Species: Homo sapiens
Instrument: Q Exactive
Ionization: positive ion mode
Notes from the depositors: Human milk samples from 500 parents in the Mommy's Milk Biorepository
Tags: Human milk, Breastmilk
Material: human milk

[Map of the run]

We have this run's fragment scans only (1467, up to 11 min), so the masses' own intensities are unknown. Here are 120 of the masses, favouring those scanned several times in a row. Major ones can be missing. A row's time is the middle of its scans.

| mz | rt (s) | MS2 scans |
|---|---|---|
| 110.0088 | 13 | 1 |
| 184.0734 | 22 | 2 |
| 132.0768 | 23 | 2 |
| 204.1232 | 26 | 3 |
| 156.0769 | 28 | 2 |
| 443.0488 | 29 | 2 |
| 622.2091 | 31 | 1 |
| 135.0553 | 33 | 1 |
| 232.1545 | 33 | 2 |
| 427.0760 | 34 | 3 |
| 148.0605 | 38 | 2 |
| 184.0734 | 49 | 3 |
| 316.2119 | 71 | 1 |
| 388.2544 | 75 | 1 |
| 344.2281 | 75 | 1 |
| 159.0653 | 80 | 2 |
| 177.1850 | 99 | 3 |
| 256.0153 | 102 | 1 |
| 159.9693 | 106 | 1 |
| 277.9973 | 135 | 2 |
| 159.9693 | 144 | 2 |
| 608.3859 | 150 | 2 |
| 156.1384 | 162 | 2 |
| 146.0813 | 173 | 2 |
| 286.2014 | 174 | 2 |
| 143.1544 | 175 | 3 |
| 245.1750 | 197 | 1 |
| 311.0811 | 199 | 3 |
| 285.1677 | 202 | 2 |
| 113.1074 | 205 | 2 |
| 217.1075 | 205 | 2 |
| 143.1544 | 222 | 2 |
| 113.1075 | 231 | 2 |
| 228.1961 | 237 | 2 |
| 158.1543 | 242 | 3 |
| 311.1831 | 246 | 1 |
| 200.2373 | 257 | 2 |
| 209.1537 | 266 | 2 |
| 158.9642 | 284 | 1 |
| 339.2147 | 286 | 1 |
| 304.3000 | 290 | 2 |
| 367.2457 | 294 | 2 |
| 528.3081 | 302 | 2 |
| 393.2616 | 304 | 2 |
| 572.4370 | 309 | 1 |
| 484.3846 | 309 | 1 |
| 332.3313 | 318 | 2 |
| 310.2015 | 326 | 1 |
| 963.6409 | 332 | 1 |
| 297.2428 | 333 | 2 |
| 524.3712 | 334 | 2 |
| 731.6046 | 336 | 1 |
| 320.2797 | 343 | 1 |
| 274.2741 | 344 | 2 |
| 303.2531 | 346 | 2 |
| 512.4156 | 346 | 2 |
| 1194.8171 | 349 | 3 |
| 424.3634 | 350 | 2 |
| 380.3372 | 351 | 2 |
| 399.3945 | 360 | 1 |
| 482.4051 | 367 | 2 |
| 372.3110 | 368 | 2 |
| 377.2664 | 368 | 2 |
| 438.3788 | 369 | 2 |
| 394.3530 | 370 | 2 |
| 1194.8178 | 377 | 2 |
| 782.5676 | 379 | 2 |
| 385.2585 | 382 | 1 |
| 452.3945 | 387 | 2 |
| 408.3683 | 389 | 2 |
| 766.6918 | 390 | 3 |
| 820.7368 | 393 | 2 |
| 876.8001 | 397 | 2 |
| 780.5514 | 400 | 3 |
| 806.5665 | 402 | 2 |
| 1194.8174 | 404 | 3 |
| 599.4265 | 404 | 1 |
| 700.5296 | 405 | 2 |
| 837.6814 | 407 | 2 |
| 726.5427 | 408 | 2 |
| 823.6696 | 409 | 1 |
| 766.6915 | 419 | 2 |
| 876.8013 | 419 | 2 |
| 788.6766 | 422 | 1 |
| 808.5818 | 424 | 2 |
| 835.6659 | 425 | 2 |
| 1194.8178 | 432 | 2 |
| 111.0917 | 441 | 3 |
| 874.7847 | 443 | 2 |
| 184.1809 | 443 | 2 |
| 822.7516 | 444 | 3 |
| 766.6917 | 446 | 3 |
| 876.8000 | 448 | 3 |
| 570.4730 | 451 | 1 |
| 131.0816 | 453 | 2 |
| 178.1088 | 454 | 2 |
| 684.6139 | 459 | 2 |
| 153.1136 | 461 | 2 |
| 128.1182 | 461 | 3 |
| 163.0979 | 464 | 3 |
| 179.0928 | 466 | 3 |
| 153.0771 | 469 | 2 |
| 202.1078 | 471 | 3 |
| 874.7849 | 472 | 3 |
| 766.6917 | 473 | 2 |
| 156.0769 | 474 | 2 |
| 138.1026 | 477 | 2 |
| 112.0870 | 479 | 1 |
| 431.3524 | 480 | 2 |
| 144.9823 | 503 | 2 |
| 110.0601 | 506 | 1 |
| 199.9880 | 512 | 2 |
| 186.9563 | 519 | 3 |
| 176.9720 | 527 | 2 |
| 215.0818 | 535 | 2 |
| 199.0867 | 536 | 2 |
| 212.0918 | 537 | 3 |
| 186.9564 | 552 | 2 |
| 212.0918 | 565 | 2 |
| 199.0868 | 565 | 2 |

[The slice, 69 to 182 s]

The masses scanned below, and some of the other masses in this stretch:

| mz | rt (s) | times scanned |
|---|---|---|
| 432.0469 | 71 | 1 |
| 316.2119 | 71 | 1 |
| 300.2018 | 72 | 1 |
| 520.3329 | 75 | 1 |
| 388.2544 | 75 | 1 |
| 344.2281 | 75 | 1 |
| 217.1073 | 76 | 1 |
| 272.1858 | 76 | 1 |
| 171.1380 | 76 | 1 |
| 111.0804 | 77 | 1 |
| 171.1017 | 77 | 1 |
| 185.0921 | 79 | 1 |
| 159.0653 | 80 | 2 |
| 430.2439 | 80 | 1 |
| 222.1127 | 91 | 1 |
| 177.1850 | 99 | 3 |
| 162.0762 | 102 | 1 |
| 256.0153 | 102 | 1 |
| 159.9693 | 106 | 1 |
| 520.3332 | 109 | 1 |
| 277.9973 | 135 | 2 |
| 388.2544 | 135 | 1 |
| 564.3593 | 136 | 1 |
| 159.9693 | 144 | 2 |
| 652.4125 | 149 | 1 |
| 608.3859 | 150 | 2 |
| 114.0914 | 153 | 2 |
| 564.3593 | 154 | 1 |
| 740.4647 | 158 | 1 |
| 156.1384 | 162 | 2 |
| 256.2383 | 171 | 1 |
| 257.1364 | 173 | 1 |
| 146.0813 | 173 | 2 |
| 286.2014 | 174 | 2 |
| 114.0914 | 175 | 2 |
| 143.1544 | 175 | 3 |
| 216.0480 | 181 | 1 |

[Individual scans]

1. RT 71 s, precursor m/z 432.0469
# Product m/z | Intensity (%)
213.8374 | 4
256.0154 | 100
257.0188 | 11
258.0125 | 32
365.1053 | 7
Tentative composition C15H16Cl2N5O6+.
Peaks: 256.0154 C9H8Cl2N5+ loss of C6H8O6
Ranked candidates: Nc1nnc(-c2cccc(Cl)c2Cl)c(NC2OC(C(=O)O)C(O)C(O)C2O)n1 as [M+H]+ 0.07; Nc1nc(N)[n+](C2OC(C(=O)O)C(O)C(O)C2O)nc1-c1cccc(Cl)c1Cl as [M]+ 0.04; other 0.89

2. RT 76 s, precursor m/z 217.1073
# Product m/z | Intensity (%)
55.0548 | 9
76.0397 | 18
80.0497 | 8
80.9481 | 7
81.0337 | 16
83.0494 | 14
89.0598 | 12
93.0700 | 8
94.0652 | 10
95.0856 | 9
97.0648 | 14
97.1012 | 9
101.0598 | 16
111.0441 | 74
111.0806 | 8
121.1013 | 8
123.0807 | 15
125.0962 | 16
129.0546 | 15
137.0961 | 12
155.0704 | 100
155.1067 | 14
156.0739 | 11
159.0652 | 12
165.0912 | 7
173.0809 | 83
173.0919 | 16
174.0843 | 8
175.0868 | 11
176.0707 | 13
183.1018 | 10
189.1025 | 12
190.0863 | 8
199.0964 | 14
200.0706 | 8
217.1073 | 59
Tentative composition C10H17O5+.
Peaks: 55.0548 C4H7+ loss of C6H10O5; 81.0337 C5H5O+ loss of C5H12O4; 83.0494 C5H7O+ loss of C5H10O4; 89.0598 C4H9O2+ loss of C6H8O3; 93.0700 C7H9+ loss of C3H8O5; 95.0856 C7H11+ loss of C3H6O5; 97.0648 C6H9O+ loss of C4H8O4; 97.1012 C7H13+ loss of C3H4O5; 101.0598 C5H9O2+ loss of C5H8O3; 111.0441 C6H7O2+ loss of C4H10O3; 111.0806 C7H11O+ loss of C3H6O4; 121.1013 C9H13+ loss of CH4O5; 123.0807 C8H11O+ loss of C2H6O4; 125.0962 C8H13O+ loss of C2H4O4; 129.0546 C6H9O3+ loss of C4H8O2; 137.0961 C9H13O+ loss of CH4O4; 155.0704 C8H11O3+ loss of C2H6O2; 155.1067 C9H15O2+ loss of CH2O3; 159.0652 C7H11O4+ loss of C3H6O; 173.0809 C8H13O4+ loss of C2H4O; 199.0964 C10H15O4+ loss of H2O; 217.1073 precursor

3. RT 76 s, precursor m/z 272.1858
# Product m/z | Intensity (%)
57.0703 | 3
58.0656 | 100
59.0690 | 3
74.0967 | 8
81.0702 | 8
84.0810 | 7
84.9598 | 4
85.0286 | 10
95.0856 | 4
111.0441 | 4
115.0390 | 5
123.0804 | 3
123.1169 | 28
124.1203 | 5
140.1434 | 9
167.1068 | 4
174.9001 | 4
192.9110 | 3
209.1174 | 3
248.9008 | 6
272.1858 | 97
Level 3: related to the [M+H]+ ion of 2,2,6,6-Tetramethyl-4-piperidinyl methacrylate, C=C(C)C(=O)OC1CC(C)(C)NC(C)(C)C1, with +CH2O2 (+46.0055 Da). So [M+H]+ of C14H25NO4. The link is tentative.
Peaks: 57.0703 C4H9+; 58.0656 C3H8N+; 81.0702 C6H9+ loss of C8H17NO4; 84.0810 C5H10N+ loss of C9H16O4; 95.0856 C7H11+ loss of C7H15NO4; 115.0390 C5H7O3+ loss of C9H19NO; 123.1169 C9H15+ loss of C5H11NO4; 140.1434 C9H18N+ loss of C5H8O4; 272.1858 precursor

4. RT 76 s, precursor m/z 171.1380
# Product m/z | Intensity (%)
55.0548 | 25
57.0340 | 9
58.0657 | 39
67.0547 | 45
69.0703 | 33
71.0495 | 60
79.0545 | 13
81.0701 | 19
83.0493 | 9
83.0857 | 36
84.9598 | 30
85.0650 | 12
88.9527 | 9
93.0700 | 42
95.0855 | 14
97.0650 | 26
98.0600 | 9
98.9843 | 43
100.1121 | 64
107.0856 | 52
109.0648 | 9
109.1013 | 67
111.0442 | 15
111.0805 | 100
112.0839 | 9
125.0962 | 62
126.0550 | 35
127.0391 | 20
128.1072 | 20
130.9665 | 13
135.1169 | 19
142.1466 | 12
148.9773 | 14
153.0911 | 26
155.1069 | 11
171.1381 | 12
Likely formula C10H18O2 ([M+H]+, ion C10H19O2+).
Peaks: 55.0548 C4H7+ loss of C6H12O2; 57.0340 C3H5O+ loss of C7H14O; 67.0547 C5H7+ loss of C5H12O2; 69.0703 C5H9+ loss of C5H10O2; 71.0495 C4H7O+ loss of C6H12O; 79.0545 C6H7+; 81.0701 C6H9+ loss of C4H10O2; 83.0493 C5H7O+ loss of C5H12O; 83.0857 C6H11+ loss of C4H8O2; 85.0650 C5H9O+ loss of C5H10O; 93.0700 C7H9+; 95.0855 C7H11+ loss of C3H8O2; 97.0650 C6H9O+ loss of C4H10O; 107.0856 C8H11+; 109.0648 C7H9O+; 109.1013 C8H13+ loss of C2H6O2; 111.0805 C7H11O+ loss of C3H8O; 125.0962 C8H13O+ loss of C2H6O; 135.1169 C10H15+ loss of 2 H2O; 155.1069 C9H15O2+ loss of CH4; 171.1381 precursor

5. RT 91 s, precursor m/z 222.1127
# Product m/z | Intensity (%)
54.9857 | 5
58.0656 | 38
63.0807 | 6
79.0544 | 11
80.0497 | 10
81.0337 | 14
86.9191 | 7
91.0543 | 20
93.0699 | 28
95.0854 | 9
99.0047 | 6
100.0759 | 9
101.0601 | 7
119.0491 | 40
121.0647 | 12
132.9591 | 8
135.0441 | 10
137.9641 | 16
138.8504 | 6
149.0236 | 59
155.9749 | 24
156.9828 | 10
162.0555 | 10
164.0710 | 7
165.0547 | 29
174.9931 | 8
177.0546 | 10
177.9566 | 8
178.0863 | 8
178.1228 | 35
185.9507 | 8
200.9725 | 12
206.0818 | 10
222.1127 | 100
Composition C12H16NO3+; not identified further.
Peaks: 58.0656 C3H8N+ loss of C9H8O3; 79.0544 C6H7+ loss of C6H9NO3; 80.0497 C5H6N+ loss of C7H10O3; 81.0337 C5H5O+ loss of C7H11NO2; 91.0543 C7H7+ loss of C5H9NO3; 93.0699 C7H9+ loss of C5H7NO3; 95.0854 C7H11+ loss of C5H5NO3; 100.0759 C5H10NO+ loss of C7H6O2; 101.0601 C5H9O2+ loss of C7H7NO; 119.0491 C8H7O+ loss of C4H9NO2; 121.0647 C8H9O+ loss of C4H7NO2; 135.0441 C8H7O2+ loss of C4H9NO; 149.0236 C8H5O3+ loss of C4H11N; 162.0555 C9H8NO2+ loss of C3H8O; 164.0710 C9H10NO2+ loss of C3H6O; 165.0547 C9H9O3+ loss of C3H7N; 177.0546 C10H9O3+ loss of C2H7N; 178.0863 C10H12NO2+ loss of C2H4O; 178.1228 C11H16NO+ loss of CO2; 206.0818 C11H12NO3+ loss of CH4; 222.1127 precursor

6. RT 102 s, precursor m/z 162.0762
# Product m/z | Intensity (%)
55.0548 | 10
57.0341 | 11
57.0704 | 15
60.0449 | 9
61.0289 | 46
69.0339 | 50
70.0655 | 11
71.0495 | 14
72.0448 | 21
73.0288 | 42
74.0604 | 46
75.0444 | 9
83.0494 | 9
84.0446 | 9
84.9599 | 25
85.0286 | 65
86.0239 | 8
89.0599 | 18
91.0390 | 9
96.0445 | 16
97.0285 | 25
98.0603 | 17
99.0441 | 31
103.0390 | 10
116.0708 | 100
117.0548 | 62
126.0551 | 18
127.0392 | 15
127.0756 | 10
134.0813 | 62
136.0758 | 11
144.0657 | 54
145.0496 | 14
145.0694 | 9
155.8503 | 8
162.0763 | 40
Ion C6H12NO4+; neutral C6H11NO4, RDBE 2; structure open.
Peaks: 55.0548 C4H7+ loss of C2H5NO4; 57.0341 C3H5O+ loss of C3H7NO3; 57.0704 C4H9+ loss of C2H3NO4; 60.0449 C2H6NO+ loss of C4H6O3; 61.0289 C2H5O2+ loss of C4H7NO2; 69.0339 C4H5O+ loss of C2H7NO3; 70.0655 C4H8N+ loss of C2H4O4; 71.0495 C4H7O+ loss of C2H5NO3; 72.0448 C3H6NO+ loss of C3H6O3; 73.0288 C3H5O2+ loss of C3H7NO2; 74.0604 C3H8NO+ loss of C3H4O3; 75.0444 C3H7O2+ loss of C3H5NO2; 83.0494 C5H7O+ loss of CH5NO3; 84.0446 C4H6NO+ loss of C2H6O3; 85.0286 C4H5O2+ loss of C2H7NO2; 86.0239 C3H4NO2+ loss of C3H8O2; 89.0599 C4H9O2+ loss of C2H3NO2; 91.0390 C3H7O3+ loss of C3H5NO; 96.0445 C5H6NO+; 97.0285 C5H5O2+; 98.0603 C5H8NO+ loss of CH2O2 + H2O; 99.0441 C5H7O2+ loss of CH5NO2; 103.0390 C4H7O3+ loss of C2H5NO; 116.0708 C5H10NO2+ loss of CH2O2; 117.0548 C5H9O3+ loss of CH3NO; 126.0551 C6H8NO2+ loss of 2 H2O; 127.0392 C6H7O3+ loss of H2O + NH3; 134.0813 C5H12NO3+ loss of CO; 144.0657 C6H10NO3+ loss of H2O; 145.0496 C6H9O4+ loss of NH3; 162.0763 precursor

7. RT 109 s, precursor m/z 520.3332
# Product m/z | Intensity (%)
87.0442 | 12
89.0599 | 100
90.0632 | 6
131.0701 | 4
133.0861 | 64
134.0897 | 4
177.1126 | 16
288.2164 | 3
undecaethylene glycol, C22H46O12, [M+NH4]+, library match (level 2). SMILES OCCOCCOCCOCCOCCOCCOCCOCCOCCOCCOCCO.
Peaks: 87.0442 C4H7O2+; 89.0599 C4H9O2+ (*CCOCCO); 131.0701 C6H11O3+; 133.0861 C6H13O3+ (*CCOCCOCCO); 177.1126 C8H17O4+ (*CCOCCOCCOCCO)

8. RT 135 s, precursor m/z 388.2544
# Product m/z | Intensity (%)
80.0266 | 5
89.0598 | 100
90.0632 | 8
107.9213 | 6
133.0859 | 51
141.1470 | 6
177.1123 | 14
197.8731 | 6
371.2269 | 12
[M+NH4]+ of C16H34O9: Octaethylene glycol, OCCOCCOCCOCCOCCOCCOCCOCCO, or an isomer much like it. Class: Organooxygen compounds.
Peaks: 89.0598 C4H9O2+; 133.0859 C6H13O3+; 177.1123 C8H17O4+; 371.2269 C16H35O9+ loss of NH3
Ranked candidates for C16H34O9 [M+NH4]+: Octaethylene glycol, OCCOCCOCCOCCOCCOCCOCCOCCO 0.48; other 0.52

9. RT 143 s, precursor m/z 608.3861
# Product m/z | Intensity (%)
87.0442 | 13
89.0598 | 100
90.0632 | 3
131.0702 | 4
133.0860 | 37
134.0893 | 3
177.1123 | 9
C26H54O14, [M+NH4]+: HO-PEG13-OH or an isomer (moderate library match). OCCOCCOCCOCCOCCOCCOCCOCCOCCOCCOCCOCCOCCO.
Peaks: 87.0442 C4H7O2+; 89.0598 C4H9O2+; 133.0860 C6H13O3+; 177.1123 C8H17O4+

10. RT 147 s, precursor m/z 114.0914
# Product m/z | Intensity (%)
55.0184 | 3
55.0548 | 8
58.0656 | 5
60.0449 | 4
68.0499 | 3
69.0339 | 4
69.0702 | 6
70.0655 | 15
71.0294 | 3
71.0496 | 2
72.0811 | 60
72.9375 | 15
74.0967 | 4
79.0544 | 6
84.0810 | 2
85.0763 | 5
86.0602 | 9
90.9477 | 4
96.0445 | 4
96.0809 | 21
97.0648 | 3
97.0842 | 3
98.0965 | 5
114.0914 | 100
Composition C6H12NO+; not identified further.
Peaks: 55.0184 C3H3O+ loss of C3H9N; 55.0548 C4H7+ loss of C2H5NO; 58.0656 C3H8N+ loss of C3H4O; 60.0449 C2H6NO+ loss of C4H6; 68.0499 C4H6N+ loss of C2H6O; 69.0339 C4H5O+ loss of C2H7N; 69.0702 C5H9+ loss of CH3NO; 70.0655 C4H8N+ loss of C2H4O; 72.0811 C4H10N+ loss of C2H2O; 79.0544 C6H7+ loss of H2O + NH3; 86.0602 C4H8NO+ loss of C2H4; 96.0809 C6H10N+ loss of H2O; 97.0648 C6H9O+ loss of NH3; 114.0914 precursor

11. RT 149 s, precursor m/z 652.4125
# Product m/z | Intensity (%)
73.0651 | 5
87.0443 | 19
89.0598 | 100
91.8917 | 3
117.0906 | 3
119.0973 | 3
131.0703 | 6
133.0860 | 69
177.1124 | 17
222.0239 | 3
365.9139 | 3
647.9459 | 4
Level 3: C28H58O15 | [M+NH4]+ | HO-PEG14-OH or isomer | OCCOCCOCCOCCOCCOCCOCCOCCOCCOCCOCCOCCOCCOCCO.
Peaks: 73.0651 C4H9O+; 87.0443 C4H7O2+; 89.0598 C4H9O2+; 117.0906 C6H13O2+; 131.0703 C6H11O3+; 133.0860 C6H13O3+; 177.1124 C8H17O4+

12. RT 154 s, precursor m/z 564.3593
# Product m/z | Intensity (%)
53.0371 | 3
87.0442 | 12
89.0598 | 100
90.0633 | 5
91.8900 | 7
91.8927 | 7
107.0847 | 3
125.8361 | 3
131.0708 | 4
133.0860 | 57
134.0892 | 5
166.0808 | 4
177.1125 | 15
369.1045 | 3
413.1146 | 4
[M+NH4]+ of C24H50O13: dodecaethylene glycol, OCCOCCOCCOCCOCCOCCOCCOCCOCCOCCOCCOCCO.
Peaks: 87.0442 C4H7O2+; 89.0598 C4H9O2+ (*CCOCCO); 133.0860 C6H13O3+ (*CCOCCOCCO); 177.1125 C8H17O4+ (*CCOCCOCCOCCO)
Ranked candidates for C24H50O13 [M+NH4]+: dodecaethylene glycol, OCCOCCOCCOCCOCCOCCOCCOCCOCCOCCOCCOCCO 0.94; other 0.06

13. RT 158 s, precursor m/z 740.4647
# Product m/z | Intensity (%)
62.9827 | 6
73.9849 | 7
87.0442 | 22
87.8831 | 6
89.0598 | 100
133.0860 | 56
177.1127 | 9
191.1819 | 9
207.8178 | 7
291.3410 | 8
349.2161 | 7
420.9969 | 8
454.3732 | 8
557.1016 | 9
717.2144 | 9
[M+NH4]+ of C32H66O17, probably HO-PEG16-OH, OCCOCCOCCOCCOCCOCCOCCOCCOCCOCCOCCOCCOCCOCCOCCOCCO. Class: Organooxygen compounds.
Peaks: 87.0442 C4H7O2+; 89.0598 C4H9O2+ (*CCOCCO); 133.0860 C6H13O3+ (*CCOCCOCCO); 177.1127 C8H17O4+ (*CCOCCOCCOCCO); 349.2161 C24H29O2+
Ranked candidates for C32H66O17 [M+NH4]+: HO-PEG16-OH, OCCOCCOCCOCCOCCOCCOCCOCCOCCOCCOCCOCCOCCOCCOCCOCCO 0.80; other 0.20

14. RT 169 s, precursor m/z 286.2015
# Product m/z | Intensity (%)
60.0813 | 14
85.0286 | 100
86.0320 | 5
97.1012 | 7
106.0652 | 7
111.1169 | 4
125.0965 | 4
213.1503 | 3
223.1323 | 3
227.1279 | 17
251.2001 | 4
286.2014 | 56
[M+H]+ of CAR 8:1, C15H27NO4 (rule-based lipid annotation).
Peaks: 60.0813 C3H10N+; 85.0286 C4H5O2+; 97.1012 C7H13+ loss of C8H15NO4; 106.0652 C7H8N+; 111.1169 C8H15+ loss of C7H13NO4; 125.0965 C8H13O+ loss of C7H15NO3; 227.1279 C12H19O4+ loss of C3H9N; 286.2014 precursor

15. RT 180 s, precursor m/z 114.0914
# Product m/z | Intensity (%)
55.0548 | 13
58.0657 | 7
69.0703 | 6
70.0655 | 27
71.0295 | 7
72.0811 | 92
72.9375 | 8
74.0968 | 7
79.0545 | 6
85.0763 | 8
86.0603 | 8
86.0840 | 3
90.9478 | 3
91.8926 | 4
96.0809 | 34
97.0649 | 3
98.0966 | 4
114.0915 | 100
Composition C6H12NO+; not identified further.
Peaks: 55.0548 C4H7+ loss of C2H5NO; 58.0657 C3H8N+ loss of C3H4O; 69.0703 C5H9+ loss of CH3NO; 70.0655 C4H8N+ loss of C2H4O; 72.0811 C4H10N+ loss of C2H2O; 79.0545 C6H7+ loss of H2O + NH3; 86.0603 C4H8NO+ loss of C2H4; 96.0809 C6H10N+ loss of H2O; 114.0915 precursor

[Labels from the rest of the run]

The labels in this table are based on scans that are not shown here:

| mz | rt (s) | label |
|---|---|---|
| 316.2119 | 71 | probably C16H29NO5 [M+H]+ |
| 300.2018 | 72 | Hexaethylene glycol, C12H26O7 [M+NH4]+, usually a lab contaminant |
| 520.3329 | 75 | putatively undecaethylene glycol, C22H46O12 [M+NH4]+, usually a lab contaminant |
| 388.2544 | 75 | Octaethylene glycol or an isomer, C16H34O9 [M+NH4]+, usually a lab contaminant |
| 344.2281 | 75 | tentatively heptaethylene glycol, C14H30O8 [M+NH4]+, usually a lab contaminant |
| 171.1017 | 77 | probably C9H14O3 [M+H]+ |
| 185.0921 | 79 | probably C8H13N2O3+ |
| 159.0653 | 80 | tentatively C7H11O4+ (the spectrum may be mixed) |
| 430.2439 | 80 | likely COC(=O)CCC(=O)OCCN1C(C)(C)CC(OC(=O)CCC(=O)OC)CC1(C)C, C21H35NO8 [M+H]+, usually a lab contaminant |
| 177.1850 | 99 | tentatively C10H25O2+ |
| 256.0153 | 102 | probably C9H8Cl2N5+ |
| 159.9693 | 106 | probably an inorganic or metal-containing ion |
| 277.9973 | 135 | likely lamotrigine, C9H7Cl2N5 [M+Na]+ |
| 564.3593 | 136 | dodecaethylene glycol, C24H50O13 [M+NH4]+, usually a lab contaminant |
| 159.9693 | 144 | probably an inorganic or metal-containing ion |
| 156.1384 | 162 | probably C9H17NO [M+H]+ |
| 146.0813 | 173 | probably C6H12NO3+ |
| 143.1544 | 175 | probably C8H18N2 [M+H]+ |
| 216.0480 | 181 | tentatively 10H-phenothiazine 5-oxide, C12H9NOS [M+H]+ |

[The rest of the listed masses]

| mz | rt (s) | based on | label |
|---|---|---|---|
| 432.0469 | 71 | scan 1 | tentatively C15H16Cl2N5O6+ |
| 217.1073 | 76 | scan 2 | tentatively C10H17O5+ |
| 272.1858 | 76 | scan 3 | probably C14H25NO4 [M+H]+ |
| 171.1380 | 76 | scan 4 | probably C10H18O2 [M+H]+ |
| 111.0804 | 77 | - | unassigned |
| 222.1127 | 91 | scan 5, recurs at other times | C12H16NO3+ (perhaps background, or a peak's tail) |
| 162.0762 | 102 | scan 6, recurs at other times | C6H12NO4+ (perhaps background, or a peak's tail) |
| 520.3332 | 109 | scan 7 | putatively undecaethylene glycol, C22H46O12 [M+NH4]+, usually a lab contaminant |
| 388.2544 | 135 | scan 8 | Octaethylene glycol or an isomer, C16H34O9 [M+NH4]+, usually a lab contaminant |
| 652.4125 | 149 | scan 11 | tentatively HO-PEG14-OH or an isomer, C28H58O15 [M+NH4]+, usually a lab contaminant |
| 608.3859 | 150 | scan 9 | tentatively HO-PEG13-OH or an isomer, C26H54O14 [M+NH4]+, usually a lab contaminant |
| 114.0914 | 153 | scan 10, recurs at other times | C6H12NO+ (perhaps background, or a peak's tail) |
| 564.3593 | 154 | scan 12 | dodecaethylene glycol, C24H50O13 [M+NH4]+, usually a lab contaminant |
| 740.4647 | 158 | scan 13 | likely HO-PEG16-OH, C32H66O17 [M+NH4]+, usually a lab contaminant |
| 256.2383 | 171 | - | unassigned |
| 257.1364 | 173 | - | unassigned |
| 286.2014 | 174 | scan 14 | CAR 8:1, C15H27NO4 [M+H]+ |
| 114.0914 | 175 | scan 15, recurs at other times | C6H12NO+ (perhaps background, or a peak's tail) |